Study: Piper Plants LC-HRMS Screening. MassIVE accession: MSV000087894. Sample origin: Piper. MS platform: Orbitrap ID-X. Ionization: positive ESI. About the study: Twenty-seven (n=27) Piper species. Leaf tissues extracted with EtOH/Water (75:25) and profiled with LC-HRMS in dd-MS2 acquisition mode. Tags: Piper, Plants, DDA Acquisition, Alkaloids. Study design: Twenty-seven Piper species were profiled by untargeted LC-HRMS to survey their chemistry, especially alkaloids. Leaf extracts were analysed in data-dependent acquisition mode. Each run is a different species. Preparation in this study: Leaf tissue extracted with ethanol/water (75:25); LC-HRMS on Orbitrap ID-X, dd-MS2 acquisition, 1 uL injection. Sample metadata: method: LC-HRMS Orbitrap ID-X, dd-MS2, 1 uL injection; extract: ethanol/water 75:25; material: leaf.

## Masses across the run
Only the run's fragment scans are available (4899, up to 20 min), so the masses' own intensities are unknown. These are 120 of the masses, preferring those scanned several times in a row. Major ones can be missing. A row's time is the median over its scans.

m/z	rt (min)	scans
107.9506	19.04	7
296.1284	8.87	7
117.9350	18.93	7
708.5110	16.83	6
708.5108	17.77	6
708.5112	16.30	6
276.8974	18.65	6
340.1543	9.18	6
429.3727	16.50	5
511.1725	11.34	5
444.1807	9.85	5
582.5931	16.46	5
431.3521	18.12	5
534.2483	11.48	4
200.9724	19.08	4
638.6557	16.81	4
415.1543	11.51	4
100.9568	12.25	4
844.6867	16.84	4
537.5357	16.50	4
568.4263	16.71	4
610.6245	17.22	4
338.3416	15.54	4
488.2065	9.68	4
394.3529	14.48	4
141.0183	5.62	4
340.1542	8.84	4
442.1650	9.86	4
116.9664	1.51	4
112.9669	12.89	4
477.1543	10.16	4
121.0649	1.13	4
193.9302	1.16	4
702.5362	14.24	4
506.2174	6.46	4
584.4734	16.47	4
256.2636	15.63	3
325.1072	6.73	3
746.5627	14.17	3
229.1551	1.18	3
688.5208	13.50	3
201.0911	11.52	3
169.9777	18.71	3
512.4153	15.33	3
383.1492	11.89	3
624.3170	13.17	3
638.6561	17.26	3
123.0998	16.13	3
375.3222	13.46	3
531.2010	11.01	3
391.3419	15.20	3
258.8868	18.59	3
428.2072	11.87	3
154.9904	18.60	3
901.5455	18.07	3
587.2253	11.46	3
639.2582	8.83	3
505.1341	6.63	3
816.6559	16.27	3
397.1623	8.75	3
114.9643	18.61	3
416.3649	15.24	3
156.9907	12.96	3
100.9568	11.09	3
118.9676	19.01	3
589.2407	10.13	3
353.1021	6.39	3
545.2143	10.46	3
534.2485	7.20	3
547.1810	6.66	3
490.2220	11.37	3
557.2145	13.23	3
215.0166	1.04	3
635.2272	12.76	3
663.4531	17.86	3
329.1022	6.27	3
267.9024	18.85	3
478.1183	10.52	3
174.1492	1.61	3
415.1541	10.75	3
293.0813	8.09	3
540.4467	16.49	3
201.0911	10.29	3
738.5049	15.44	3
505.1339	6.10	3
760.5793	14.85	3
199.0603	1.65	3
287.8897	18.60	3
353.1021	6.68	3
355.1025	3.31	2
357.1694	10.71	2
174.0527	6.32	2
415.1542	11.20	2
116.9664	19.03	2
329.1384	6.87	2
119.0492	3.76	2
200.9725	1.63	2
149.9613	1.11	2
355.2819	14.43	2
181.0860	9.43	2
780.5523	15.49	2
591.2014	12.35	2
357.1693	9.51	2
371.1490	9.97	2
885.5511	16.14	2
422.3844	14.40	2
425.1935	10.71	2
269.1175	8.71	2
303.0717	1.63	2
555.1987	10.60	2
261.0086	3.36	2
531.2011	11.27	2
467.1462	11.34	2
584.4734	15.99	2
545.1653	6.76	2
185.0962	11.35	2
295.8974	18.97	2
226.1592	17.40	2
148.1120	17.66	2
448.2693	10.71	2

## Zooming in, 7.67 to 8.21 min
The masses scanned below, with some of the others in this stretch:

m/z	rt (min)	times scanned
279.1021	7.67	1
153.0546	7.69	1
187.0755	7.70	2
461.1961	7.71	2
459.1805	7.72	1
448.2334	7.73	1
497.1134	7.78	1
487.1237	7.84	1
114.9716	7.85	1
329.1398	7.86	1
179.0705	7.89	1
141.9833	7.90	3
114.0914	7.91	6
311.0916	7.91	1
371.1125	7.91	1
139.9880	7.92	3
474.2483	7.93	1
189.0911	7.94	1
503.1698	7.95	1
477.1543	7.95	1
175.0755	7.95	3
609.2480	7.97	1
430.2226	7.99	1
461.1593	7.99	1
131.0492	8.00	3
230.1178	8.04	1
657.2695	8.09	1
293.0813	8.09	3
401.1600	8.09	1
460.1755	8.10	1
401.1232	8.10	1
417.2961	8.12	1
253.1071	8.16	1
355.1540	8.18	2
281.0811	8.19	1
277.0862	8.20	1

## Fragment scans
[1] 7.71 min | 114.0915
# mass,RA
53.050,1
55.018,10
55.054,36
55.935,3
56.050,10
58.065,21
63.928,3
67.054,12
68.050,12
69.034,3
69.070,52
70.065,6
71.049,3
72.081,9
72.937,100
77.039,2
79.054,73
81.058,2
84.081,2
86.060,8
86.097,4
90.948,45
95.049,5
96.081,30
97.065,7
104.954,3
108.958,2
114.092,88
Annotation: Likely formula C6H11NO ([M+H]+, ion C6H12NO+).
Candidates, with the chance of each:
Caprolactam, OC1=NCCCCC1 as [M+H]+: 0.12
Aminocaproic acid, NCCCCCC(=O)O as [M+H-H2O]+: 0.04
Leucine, CC(C)CC(N)C(=O)O as [M+H-H2O]+: 0.04
3-iminohexan-2-one, CCCC(=N)C(C)=O as [M+H]+: 0.03
other: 0.77
Peak assignments:
55.018 C3H3O+ loss of C3H9N
55.054 C4H7+ loss of C2H5NO
56.050 C3H6N+ loss of C3H6O
58.065 C3H8N+ loss of C3H4O
67.054 C5H7+ loss of CH5NO
68.050 C4H6N+ loss of C2H6O
69.070 C5H9+ loss of CH3NO
70.065 C4H8N+ loss of C2H4O
72.081 C4H10N+ loss of C2H2O
79.054 C6H7+ loss of H2O + NH3
86.060 C4H8NO+ loss of C2H4
86.097 C5H12N+ loss of CO
96.081 C6H10N+ loss of H2O
97.065 C6H9O+ loss of NH3
114.092 precursor

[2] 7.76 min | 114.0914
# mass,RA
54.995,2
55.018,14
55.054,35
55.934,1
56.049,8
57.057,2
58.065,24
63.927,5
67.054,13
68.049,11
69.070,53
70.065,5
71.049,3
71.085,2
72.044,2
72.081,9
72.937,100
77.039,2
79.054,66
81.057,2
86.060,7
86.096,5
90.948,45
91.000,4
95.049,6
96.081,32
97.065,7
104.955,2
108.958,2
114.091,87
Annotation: Likely formula C6H11NO ([M+H]+, ion C6H12NO+).
Candidates, with the chance of each:
Caprolactam, OC1=NCCCCC1 as [M+H]+: 0.12
Aminocaproic acid, NCCCCCC(=O)O as [M+H-H2O]+: 0.04
Leucine, CC(C)CC(N)C(=O)O as [M+H-H2O]+: 0.04
3-iminohexan-2-one, CCCC(=N)C(C)=O as [M+H]+: 0.03
other: 0.77
Peak assignments:
55.018 C3H3O+ loss of C3H9N
55.054 C4H7+ loss of C2H5NO
56.049 C3H6N+ loss of C3H6O
58.065 C3H8N+ loss of C3H4O
67.054 C5H7+ loss of CH5NO
68.049 C4H6N+ loss of C2H6O
69.070 C5H9+ loss of CH3NO
70.065 C4H8N+ loss of C2H4O
72.081 C4H10N+ loss of C2H2O
79.054 C6H7+ loss of H2O + NH3
86.060 C4H8NO+ loss of C2H4
86.096 C5H12N+ loss of CO
96.081 C6H10N+ loss of H2O
97.065 C6H9O+ loss of NH3
114.091 precursor

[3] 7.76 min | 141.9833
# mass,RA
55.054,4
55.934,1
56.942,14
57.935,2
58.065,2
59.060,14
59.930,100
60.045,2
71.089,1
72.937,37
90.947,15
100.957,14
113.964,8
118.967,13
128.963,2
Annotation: Reads as inorganic or metal-containing ion.

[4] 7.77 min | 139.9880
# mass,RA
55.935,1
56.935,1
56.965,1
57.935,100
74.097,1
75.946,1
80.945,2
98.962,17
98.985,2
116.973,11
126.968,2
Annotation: Reads as inorganic or metal-containing ion.

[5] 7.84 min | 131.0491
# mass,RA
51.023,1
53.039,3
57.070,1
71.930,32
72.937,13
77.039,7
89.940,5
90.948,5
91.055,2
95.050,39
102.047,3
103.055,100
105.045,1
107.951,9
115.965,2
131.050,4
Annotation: Ion formula C9H7O+; adduct and structure open.
Peak assignments:
77.039 C6H5+ loss of C3H2O
103.055 C8H7+ loss of CO
131.050 precursor

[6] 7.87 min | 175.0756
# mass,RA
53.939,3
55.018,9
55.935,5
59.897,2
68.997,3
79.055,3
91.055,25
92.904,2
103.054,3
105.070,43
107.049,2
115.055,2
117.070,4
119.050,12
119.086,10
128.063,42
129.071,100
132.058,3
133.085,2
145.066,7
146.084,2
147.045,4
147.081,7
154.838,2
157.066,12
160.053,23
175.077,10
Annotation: Ion formula C11H11O2+; adduct and structure open. This ion alone may not settle the call.
Peak assignments:
55.018 C3H3O+ loss of C8H8O
91.055 C7H7+ loss of C4H4O2
105.070 C8H9+ loss of C3H2O2
117.070 C9H9+ loss of C2H2O2
119.050 C8H7O+ loss of C3H4O
119.086 C9H11+ loss of C2O2
128.063 C10H8+•
129.071 C10H9+ loss of CH2O2
175.077 precursor

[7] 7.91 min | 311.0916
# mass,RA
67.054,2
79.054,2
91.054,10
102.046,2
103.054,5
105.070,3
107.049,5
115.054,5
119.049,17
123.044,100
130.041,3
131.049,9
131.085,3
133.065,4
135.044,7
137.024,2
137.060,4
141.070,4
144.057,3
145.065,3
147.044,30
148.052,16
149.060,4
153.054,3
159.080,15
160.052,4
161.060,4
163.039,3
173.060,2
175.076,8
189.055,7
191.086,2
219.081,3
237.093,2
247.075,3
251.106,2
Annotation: Ion formula C18H15O5+; adduct and structure open.
Peak assignments:
91.054 C7H7+
103.054 C8H7+
107.049 C7H7O+
115.054 C9H7+ loss of C9H8O5
119.049 C8H7O+ loss of C10H8O4
123.044 C7H7O2+ loss of C11H8O3
131.049 C9H7O+ loss of C9H8O4
133.065 C9H9O+ loss of C9H6O4
135.044 C8H7O2+ loss of C10H8O3
147.044 C9H7O2+ loss of C9H8O3
148.052 C9H8O2+•
149.060 C9H9O2+ loss of C9H6O3
159.080 C11H11O+ loss of C7H4O4
175.076 C11H11O2+ loss of C7H4O3
189.055 C11H9O3+ loss of C7H6O2

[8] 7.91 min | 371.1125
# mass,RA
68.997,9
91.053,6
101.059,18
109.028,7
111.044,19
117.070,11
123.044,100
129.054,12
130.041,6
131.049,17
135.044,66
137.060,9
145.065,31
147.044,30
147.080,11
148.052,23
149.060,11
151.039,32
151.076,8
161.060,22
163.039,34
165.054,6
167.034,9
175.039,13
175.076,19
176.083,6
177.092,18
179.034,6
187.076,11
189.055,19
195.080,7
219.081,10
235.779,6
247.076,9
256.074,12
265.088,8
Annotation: Best ion formula, uncertain: C20H19O7+.
Peak assignments:
68.997 C3HO2+
91.053 C7H7+
101.059 C5H9O2+
109.028 C6H5O2+
111.044 C6H7O2+
117.070 C9H9+
123.044 C7H7O2+
129.054 C6H9O3+
131.049 C9H7O+
135.044 C8H7O2+
137.060 C8H9O2+
145.065 C10H9O+
147.044 C9H7O2+
147.080 C10H11O+
148.052 C9H8O2+•
149.060 C9H9O2+
151.039 C8H7O3+
151.076 C9H11O2+
161.060 C10H9O2+
163.039 C9H7O3+
165.054 C9H9O3+
167.034 C8H7O4+
175.039 C10H7O3+ loss of C10H12O4
175.076 C11H11O2+ loss of C9H8O5
177.092 C11H13O2+ loss of C9H6O5
179.034 C9H7O4+ loss of C11H12O3
187.076 C12H11O2+ loss of C8H8O5
189.055 C11H9O3+ loss of C9H10O4
195.080 C14H11O+ loss of C6H8O6
219.081 C16H11O+ loss of C4H8O6

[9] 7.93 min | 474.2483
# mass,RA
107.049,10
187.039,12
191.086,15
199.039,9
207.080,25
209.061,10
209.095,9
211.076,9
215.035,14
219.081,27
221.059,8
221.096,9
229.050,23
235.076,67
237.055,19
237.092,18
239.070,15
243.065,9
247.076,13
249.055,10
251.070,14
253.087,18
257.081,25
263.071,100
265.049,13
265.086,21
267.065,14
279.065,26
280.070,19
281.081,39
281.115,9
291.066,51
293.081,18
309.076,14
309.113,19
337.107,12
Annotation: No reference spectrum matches. No formula scored well. Fragments with one fitting formula: 107.049 C7H7O+.

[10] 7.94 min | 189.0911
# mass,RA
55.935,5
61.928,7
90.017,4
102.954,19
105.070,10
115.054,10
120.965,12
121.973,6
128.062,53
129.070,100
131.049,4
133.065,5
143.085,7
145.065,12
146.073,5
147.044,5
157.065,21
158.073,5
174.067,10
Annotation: Ion formula C12H13O2+; adduct and structure open.
Peak assignments:
105.070 C8H9+ loss of C4H4O2
115.054 C9H7+ loss of C3H6O2
128.062 C10H8+•
129.070 C10H9+ loss of C2H4O2
131.049 C9H7O+ loss of C3H6O
133.065 C9H9O+ loss of C3H4O
143.085 C11H11+ loss of CH2O2
145.065 C10H9O+ loss of C2H4O
147.044 C9H7O2+ loss of C3H6
157.065 C11H9O+ loss of CH4O

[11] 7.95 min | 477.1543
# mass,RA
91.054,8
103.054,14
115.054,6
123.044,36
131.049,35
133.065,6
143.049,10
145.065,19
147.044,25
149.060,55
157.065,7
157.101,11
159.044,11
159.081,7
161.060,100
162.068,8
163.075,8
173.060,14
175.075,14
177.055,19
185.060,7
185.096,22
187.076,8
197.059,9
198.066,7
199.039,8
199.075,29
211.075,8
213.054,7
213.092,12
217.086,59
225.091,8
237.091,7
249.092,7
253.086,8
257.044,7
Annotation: Likely formula C27H24O8 ([M+H]+, ion C27H25O8+).
Peak assignments:
91.054 C7H7+
103.054 C8H7+
115.054 C9H7+
123.044 C7H7O2+
131.049 C9H7O+
133.065 C9H9O+
143.049 C10H7O+
145.065 C10H9O+
147.044 C9H7O2+
149.060 C9H9O2+
157.065 C11H9O+
157.101 C12H13+
159.044 C10H7O2+
161.060 C10H9O2+
163.075 C10H11O2+
173.060 C11H9O2+
175.075 C11H11O2+
177.055 C10H9O3+
185.060 C12H9O2+
185.096 C13H13O+
197.059 C13H9O2+
199.039 C12H7O3+
199.075 C13H11O2+
211.075 C14H11O2+
213.054 C13H9O3+
217.086 C13H13O3+
225.091 C15H13O2+
237.091 C16H13O2+
253.086 C16H13O3+
257.044 C14H9O5+

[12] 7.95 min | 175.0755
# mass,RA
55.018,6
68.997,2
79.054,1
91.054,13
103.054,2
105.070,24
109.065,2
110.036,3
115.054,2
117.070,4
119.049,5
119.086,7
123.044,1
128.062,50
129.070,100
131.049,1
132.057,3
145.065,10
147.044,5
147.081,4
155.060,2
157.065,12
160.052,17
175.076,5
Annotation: Ion formula C11H11O2+; adduct and structure open.
Peak assignments:
55.018 C3H3O+ loss of C8H8O
91.054 C7H7+ loss of C4H4O2
105.070 C8H9+ loss of C3H2O2
119.049 C8H7O+ loss of C3H4O
119.086 C9H11+ loss of C2O2
128.062 C10H8+•
129.070 C10H9+ loss of CH2O2
145.065 C10H9O+ loss of CH2O
147.044 C9H7O2+ loss of C2H4
157.065 C11H9O+ loss of H2O
160.052 C10H8O2+•
175.076 precursor

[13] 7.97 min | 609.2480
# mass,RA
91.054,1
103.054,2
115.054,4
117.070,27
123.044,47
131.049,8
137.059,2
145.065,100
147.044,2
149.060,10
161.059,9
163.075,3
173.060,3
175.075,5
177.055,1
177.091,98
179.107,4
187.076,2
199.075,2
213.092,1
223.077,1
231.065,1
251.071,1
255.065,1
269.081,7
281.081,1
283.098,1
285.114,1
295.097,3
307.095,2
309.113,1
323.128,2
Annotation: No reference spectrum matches. Formula candidates: C37H37O8+ 0.63. If right, neutral C37H36O8, [M+H]+. If C37H37O8+: fragment formulas: 269.081 C16H13O4+, 177.091 C11H13O2+, 175.075 C11H11O2+, 161.059 C10H9O2+, 149.060 C9H9O2+, 145.065 C10H9O+, 131.049 C9H7O+, 123.044 C7H7O2+, 117.070 C9H9+, 115.054 C9H7+.

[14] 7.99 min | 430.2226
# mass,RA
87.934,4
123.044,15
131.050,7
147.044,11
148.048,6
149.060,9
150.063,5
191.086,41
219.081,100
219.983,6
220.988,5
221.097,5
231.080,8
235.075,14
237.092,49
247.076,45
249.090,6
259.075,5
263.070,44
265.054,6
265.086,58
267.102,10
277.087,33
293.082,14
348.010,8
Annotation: Best ion formula, uncertain: C24H32NO6+.
Peak assignments:
123.044 C7H7O2+
131.050 C9H7O+
147.044 C9H7O2+
149.060 C9H9O2+
191.086 C15H11+
219.081 C16H11O+
221.097 C16H13O+
231.080 C17H11O+
235.075 C16H11O2+
237.092 C16H13O2+ loss of C8H19NO4
267.102 C17H15O3+ loss of C7H17NO3

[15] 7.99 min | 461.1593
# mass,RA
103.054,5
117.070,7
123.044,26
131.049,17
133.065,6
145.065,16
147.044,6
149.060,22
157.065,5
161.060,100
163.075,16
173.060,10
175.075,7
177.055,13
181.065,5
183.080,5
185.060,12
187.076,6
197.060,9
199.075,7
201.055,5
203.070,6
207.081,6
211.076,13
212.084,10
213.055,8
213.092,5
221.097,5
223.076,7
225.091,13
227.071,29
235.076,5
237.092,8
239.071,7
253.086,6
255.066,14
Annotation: Likely formula C27H24O7 ([M+H]+, ion C27H25O7+).
Peak assignments:
103.054 C8H7+
117.070 C9H9+
123.044 C7H7O2+
131.049 C9H7O+
133.065 C9H9O+
145.065 C10H9O+
147.044 C9H7O2+
149.060 C9H9O2+
157.065 C11H9O+
161.060 C10H9O2+
163.075 C10H11O2+
173.060 C11H9O2+
175.075 C11H11O2+
177.055 C10H9O3+
181.065 C13H9O+
183.080 C13H11O+
185.060 C12H9O2+
187.076 C12H11O2+
197.060 C13H9O2+
199.075 C13H11O2+
201.055 C12H9O3+
203.070 C12H11O3+
207.081 C15H11O+
211.076 C14H11O2+
213.055 C13H9O3+
221.097 C16H13O+
223.076 C15H11O2+
225.091 C15H13O2+
227.071 C14H11O3+
235.076 C16H11O2+
239.071 C15H11O3+
253.086 C16H13O3+
255.066 C15H11O4+

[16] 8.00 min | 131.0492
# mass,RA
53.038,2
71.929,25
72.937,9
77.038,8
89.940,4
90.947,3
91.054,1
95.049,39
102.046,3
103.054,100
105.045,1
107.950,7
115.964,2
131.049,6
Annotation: Ion formula C9H7O+; adduct and structure open.
Peak assignments:
77.038 C6H5+ loss of C3H2O
103.054 C8H7+ loss of CO
131.049 precursor

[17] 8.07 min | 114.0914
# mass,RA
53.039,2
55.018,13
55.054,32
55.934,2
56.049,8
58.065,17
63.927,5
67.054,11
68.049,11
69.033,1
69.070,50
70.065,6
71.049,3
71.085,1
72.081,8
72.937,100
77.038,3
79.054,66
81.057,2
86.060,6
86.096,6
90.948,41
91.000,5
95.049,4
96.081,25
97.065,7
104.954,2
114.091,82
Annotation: Likely formula C6H11NO ([M+H]+, ion C6H12NO+).
Candidates, with the chance of each:
Caprolactam, OC1=NCCCCC1 as [M+H]+: 0.12
Aminocaproic acid, NCCCCCC(=O)O as [M+H-H2O]+: 0.04
Leucine, CC(C)CC(N)C(=O)O as [M+H-H2O]+: 0.04
3-iminohexan-2-one, CCCC(=N)C(C)=O as [M+H]+: 0.03
other: 0.77
Peak assignments:
55.018 C3H3O+ loss of C3H9N
55.054 C4H7+ loss of C2H5NO
56.049 C3H6N+ loss of C3H6O
58.065 C3H8N+ loss of C3H4O
67.054 C5H7+ loss of CH5NO
68.049 C4H6N+ loss of C2H6O
69.070 C5H9+ loss of CH3NO
70.065 C4H8N+ loss of C2H4O
72.081 C4H10N+ loss of C2H2O
79.054 C6H7+ loss of H2O + NH3
86.060 C4H8NO+ loss of C2H4
86.096 C5H12N+ loss of CO
96.081 C6H10N+ loss of H2O
97.065 C6H9O+ loss of NH3
114.091 precursor

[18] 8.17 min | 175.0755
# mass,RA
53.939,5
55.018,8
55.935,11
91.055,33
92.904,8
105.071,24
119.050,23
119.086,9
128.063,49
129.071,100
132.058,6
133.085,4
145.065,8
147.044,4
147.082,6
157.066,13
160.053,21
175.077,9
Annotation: Ion formula C11H11O2+; adduct and structure open. This ion alone may not settle the call.
Peak assignments:
55.018 C3H3O+ loss of C8H8O
91.055 C7H7+ loss of C4H4O2
105.071 C8H9+ loss of C3H2O2
119.050 C8H7O+ loss of C3H4O
119.086 C9H11+ loss of C2O2
128.063 C10H8+•
129.071 C10H9+ loss of CH2O2
145.065 C10H9O+ loss of CH2O
147.044 C9H7O2+ loss of C2H4
175.077 precursor

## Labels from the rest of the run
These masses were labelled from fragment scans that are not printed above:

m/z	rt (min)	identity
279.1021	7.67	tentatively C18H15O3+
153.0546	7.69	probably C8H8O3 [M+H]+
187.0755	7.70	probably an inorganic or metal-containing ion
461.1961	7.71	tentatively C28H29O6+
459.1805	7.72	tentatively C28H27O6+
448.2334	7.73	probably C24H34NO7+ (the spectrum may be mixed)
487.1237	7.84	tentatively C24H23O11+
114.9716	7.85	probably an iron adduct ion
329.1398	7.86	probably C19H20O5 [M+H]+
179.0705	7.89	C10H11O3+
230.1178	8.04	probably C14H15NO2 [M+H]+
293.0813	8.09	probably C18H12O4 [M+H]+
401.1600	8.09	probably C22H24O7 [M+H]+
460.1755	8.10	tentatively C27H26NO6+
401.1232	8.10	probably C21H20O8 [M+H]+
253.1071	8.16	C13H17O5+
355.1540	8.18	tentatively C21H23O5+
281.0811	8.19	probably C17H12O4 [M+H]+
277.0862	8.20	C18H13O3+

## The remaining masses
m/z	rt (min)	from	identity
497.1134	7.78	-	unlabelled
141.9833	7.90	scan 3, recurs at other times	probably an inorganic or metal-containing ion (perhaps background, or a peak's tail)
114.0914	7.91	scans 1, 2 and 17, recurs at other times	probably C6H11NO [M+H]+ (perhaps background, or a peak's tail)
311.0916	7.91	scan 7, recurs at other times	C18H15O5+ (perhaps background, or a peak's tail)
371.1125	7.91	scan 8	tentatively C20H19O7+
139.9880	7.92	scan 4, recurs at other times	probably an inorganic or metal-containing ion (perhaps background, or a peak's tail)
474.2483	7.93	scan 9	unlabelled
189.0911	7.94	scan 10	C12H13O2+
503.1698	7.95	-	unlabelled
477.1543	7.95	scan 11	probably C27H24O8 [M+H]+
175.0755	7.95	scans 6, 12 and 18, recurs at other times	probably C11H11O2+ (perhaps background, or a peak's tail)
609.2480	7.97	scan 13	unlabelled
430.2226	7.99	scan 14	tentatively C24H32NO6+
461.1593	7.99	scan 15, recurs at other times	probably C27H24O7 [M+H]+ (perhaps background, or a peak's tail)
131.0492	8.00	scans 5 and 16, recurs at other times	C9H7O+ (perhaps background, or a peak's tail)
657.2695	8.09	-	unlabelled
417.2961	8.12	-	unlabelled